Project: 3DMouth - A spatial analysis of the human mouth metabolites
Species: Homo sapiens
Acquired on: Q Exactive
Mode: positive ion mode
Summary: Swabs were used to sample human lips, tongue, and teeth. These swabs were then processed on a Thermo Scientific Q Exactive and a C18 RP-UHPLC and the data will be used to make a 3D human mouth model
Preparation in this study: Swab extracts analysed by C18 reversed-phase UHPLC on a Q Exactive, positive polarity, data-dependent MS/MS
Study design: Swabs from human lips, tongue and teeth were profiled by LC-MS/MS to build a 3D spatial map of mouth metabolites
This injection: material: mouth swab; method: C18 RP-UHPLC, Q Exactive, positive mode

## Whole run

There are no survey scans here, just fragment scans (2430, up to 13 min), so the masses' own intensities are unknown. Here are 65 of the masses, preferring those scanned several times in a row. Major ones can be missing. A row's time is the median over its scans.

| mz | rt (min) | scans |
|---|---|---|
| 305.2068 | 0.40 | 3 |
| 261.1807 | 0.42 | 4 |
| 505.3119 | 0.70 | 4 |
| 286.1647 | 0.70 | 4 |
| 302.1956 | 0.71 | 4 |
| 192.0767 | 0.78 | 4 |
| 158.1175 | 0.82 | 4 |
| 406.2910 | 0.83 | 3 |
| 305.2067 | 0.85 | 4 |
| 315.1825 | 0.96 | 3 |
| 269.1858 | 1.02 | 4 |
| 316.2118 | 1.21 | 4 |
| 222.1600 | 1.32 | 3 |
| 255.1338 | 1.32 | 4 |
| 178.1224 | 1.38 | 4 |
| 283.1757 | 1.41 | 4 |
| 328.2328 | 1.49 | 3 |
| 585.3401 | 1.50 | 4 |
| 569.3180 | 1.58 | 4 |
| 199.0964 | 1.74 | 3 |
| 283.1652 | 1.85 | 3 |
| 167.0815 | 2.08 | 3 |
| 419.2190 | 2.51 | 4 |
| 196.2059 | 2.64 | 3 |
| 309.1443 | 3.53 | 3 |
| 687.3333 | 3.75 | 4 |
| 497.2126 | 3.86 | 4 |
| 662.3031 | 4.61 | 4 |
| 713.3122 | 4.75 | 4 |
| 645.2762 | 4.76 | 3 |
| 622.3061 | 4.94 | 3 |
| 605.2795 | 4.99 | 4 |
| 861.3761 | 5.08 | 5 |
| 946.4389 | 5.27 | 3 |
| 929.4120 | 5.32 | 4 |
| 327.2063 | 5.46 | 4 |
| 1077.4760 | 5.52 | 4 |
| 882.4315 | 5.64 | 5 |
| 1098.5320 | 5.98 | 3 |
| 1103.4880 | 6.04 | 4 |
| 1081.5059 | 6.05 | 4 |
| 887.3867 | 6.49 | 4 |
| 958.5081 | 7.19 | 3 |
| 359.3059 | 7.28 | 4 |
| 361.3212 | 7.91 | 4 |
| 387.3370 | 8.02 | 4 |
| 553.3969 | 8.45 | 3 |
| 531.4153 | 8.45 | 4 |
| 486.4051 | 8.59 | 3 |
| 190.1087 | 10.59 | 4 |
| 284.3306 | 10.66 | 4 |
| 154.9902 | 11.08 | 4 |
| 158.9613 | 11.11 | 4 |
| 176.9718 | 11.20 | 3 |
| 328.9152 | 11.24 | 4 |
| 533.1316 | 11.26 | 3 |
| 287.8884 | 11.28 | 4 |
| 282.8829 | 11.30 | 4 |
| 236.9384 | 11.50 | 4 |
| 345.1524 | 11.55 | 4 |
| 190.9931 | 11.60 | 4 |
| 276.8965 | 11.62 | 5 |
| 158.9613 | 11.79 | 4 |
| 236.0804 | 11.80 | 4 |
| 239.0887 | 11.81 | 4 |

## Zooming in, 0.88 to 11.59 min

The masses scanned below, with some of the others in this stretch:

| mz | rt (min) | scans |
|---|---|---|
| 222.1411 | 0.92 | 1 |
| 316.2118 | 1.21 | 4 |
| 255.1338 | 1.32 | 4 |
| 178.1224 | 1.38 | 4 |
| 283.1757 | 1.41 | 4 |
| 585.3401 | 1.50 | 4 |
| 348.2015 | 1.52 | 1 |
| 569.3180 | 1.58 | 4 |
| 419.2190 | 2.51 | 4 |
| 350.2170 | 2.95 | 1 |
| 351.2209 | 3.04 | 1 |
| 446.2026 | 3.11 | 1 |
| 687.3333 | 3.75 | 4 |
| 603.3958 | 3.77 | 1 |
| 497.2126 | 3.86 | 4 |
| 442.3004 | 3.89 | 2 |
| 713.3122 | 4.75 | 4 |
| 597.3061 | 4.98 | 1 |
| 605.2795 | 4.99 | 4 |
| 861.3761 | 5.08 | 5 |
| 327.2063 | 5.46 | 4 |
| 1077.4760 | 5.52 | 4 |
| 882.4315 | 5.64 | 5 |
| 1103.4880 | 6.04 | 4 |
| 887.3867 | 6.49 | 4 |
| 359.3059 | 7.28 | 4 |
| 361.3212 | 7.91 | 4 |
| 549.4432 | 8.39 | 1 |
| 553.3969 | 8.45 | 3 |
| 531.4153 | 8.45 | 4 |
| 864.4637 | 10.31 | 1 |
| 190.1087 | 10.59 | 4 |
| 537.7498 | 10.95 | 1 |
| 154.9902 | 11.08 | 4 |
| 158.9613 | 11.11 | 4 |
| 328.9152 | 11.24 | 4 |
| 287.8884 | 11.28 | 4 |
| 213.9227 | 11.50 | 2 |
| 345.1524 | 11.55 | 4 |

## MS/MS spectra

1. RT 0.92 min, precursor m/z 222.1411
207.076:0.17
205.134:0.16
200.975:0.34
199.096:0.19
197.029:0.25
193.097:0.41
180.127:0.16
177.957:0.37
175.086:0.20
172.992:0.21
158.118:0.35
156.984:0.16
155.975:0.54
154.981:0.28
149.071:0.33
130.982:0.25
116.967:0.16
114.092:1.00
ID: Unknown.

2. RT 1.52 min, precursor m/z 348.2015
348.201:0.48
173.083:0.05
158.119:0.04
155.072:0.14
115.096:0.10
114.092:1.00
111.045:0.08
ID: By mass alone: 111.045 C6H7O2+. Candidate ion formulas, none certain: C16H30NO7+ 0.19.

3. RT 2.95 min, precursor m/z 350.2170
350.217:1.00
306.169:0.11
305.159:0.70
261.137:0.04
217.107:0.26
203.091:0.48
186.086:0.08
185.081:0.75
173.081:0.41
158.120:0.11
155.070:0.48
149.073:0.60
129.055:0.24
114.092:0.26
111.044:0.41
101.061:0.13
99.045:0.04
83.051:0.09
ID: Losses from the precursor: C2H7N to 305.159. By mass alone: 83.051 C5H7O+.

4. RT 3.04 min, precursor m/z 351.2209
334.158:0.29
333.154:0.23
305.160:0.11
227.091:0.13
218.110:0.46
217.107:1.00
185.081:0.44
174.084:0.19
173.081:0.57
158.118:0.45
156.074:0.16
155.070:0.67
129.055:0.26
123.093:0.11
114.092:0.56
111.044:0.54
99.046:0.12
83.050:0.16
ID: Unassigned.

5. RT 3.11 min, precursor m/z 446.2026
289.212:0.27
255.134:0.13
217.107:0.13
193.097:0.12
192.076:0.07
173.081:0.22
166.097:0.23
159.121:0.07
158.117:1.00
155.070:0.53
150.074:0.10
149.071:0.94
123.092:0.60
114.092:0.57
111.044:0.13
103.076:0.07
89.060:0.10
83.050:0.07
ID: Best ion formula, uncertain: C21H28N5O6+. This scan alone may not settle the call. (p = 0.69).
Peak formulas, by exact mass:
m/z 255.134 C12H19N2O4+
m/z 217.107 C10H17O5+
m/z 193.097 C10H13N2O2+
m/z 192.076 C9H10N3O2+
m/z 166.097 C8H12N3O+
m/z 158.117 C8H16NO2+
m/z 149.071 C8H9N2O+
m/z 123.092 C7H11N2+
m/z 114.092 C6H12NO+
m/z 111.044 C6H7O2+
m/z 103.076 C5H11O2+
m/z 83.050 C5H7O+

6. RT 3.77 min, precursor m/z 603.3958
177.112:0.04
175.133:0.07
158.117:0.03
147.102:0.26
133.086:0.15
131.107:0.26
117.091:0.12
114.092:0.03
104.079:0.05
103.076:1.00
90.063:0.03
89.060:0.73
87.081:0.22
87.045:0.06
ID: Best ion formula, uncertain: C28H59O13+. (p = 0.79).
Peak formulas, by exact mass:
m/z 177.112 C8H17O4+
m/z 175.133 C9H19O3+
m/z 147.102 C7H15O3+
m/z 133.086 C6H13O3+
m/z 131.107 C7H15O2+
m/z 117.091 C6H13O2+
m/z 103.076 C5H11O2+
m/z 89.060 C4H9O2+
m/z 87.081 C5H11O+
m/z 87.045 C4H7O2+

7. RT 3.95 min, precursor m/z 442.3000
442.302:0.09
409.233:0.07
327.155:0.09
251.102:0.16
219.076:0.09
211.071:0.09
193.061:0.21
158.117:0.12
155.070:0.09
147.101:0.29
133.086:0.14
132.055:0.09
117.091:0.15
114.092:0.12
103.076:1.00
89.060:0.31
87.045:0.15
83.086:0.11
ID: Likely formula C20H40O9 ([M+NH4]+, ion C20H44NO9+). (p = 0.89).
Peak formulas, by exact mass:
m/z 442.302 C20H44NO9+ (precursor)
m/z 158.117 C8H16NO2+
m/z 147.101 C7H15O3+
m/z 133.086 C6H13O3+
m/z 117.091 C6H13O2+
m/z 103.076 C5H11O2+
m/z 89.060 C4H9O2+
m/z 87.045 C4H7O2+
m/z 83.086 C6H11+
Possible structures for C20H40O9 [M+NH4]+ (probability):
C=CCOCCOCCOCCOCCOCCOCCOCCOCCOC (44%)
COCCOCCOCCOCCOCCOCCOCCC(=O)OC(C)(C)C (4%)
C=C(C)OCCOCCOCCOCCOCCOCCOCCOCCOC (in silico) (3%)
not listed (49%)

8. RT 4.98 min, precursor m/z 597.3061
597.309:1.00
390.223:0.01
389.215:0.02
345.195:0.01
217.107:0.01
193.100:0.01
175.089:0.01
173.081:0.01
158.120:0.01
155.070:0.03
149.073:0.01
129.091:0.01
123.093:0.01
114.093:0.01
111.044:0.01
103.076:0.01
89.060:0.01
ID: By mass alone: 114.093 C6H12NO+, 89.060 C4H9O2+. Possible markers: 89.060 (polyethylene glycol unit).

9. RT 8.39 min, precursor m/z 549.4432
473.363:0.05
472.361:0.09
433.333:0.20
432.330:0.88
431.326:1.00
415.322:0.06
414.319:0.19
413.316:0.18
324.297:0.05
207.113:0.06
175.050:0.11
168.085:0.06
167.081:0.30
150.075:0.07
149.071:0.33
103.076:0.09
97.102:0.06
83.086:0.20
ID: By mass alone: 97.102 C7H13+, 83.086 C6H11+.

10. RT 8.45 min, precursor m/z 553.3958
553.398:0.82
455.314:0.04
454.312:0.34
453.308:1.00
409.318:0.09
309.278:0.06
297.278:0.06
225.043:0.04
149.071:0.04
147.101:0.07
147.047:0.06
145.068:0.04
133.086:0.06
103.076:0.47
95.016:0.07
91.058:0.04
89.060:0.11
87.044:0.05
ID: Best ion formula, uncertain: C32H54N2NaO4+. This ion alone may not settle the call. (p = 0.77).
Peak formulas, by exact mass:
m/z 553.398 C32H54N2NaO4+ (precursor)
m/z 453.308 C26H42N2NaO3+
m/z 297.278 C19H37O2+
m/z 149.071 C8H9N2O+
m/z 147.101 C7H15O3+
m/z 103.076 C5H11O2+
m/z 87.044 C4H7O2+

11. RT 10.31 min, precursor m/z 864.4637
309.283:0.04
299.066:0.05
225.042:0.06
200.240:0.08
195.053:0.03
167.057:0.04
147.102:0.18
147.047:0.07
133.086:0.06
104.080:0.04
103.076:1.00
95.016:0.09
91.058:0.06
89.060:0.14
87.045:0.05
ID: By mass alone: 89.060 C4H9O2+, 87.045 C4H7O2+.

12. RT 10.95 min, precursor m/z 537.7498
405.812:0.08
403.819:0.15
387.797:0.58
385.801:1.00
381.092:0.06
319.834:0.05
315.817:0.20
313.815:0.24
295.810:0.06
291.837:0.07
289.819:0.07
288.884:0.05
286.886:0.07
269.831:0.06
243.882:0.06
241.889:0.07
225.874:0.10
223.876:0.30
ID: Likely inorganic or metal-containing ion. (p = 0.80)

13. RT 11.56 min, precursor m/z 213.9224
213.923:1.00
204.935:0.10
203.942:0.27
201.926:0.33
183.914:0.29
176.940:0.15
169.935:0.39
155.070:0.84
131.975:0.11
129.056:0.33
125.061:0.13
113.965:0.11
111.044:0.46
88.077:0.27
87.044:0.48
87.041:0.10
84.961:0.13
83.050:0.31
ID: Likely iron adduct ion: FeC5H3N2O2Cl+. (p = 0.87)

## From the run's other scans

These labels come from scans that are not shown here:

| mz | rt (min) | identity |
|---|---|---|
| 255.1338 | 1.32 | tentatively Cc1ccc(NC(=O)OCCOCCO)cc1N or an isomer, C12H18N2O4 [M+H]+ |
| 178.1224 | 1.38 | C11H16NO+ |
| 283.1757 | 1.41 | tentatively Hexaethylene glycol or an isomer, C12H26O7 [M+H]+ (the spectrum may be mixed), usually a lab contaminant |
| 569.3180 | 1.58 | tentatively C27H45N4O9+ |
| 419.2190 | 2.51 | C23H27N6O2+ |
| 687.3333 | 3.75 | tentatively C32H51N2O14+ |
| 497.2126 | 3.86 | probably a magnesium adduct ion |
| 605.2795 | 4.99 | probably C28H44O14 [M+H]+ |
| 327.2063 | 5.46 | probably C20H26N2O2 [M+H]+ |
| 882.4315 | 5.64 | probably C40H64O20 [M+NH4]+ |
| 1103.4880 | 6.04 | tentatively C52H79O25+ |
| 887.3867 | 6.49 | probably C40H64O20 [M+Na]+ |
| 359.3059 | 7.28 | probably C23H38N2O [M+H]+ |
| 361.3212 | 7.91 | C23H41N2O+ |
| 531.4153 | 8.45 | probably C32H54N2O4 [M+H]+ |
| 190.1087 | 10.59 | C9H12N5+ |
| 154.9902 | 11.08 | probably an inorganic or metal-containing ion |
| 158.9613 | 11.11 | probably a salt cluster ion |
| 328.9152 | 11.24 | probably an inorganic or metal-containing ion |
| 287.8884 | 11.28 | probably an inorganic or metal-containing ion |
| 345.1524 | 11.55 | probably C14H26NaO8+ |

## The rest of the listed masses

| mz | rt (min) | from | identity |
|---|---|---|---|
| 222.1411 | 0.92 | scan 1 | unassigned |
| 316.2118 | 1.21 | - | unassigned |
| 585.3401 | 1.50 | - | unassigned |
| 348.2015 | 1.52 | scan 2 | unassigned |
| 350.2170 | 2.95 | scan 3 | unassigned |
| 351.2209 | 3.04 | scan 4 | unassigned |
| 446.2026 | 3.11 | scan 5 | tentatively C21H28N5O6+ |
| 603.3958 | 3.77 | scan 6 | tentatively C28H59O13+ |
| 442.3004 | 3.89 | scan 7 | probably C20H40O9 [M+NH4]+, in a PEG-type series, so probably a contaminant |
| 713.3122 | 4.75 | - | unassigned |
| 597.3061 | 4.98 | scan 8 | unassigned |
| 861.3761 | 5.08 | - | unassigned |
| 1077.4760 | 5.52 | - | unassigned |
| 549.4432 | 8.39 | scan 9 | unassigned |
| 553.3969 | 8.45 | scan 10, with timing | probably [M+Na]+ of the molecule that gives 531.4153 (C32H54N2O4) |
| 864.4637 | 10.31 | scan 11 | unassigned |
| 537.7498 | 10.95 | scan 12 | probably an inorganic or metal-containing ion |
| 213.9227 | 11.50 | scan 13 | probably an iron adduct ion |

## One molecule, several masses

- At 8.45 min, 2 masses probably come from one molecule, C32H54N2O4: 531.4153 [M+H]+ and 553.3969 [M+Na]+.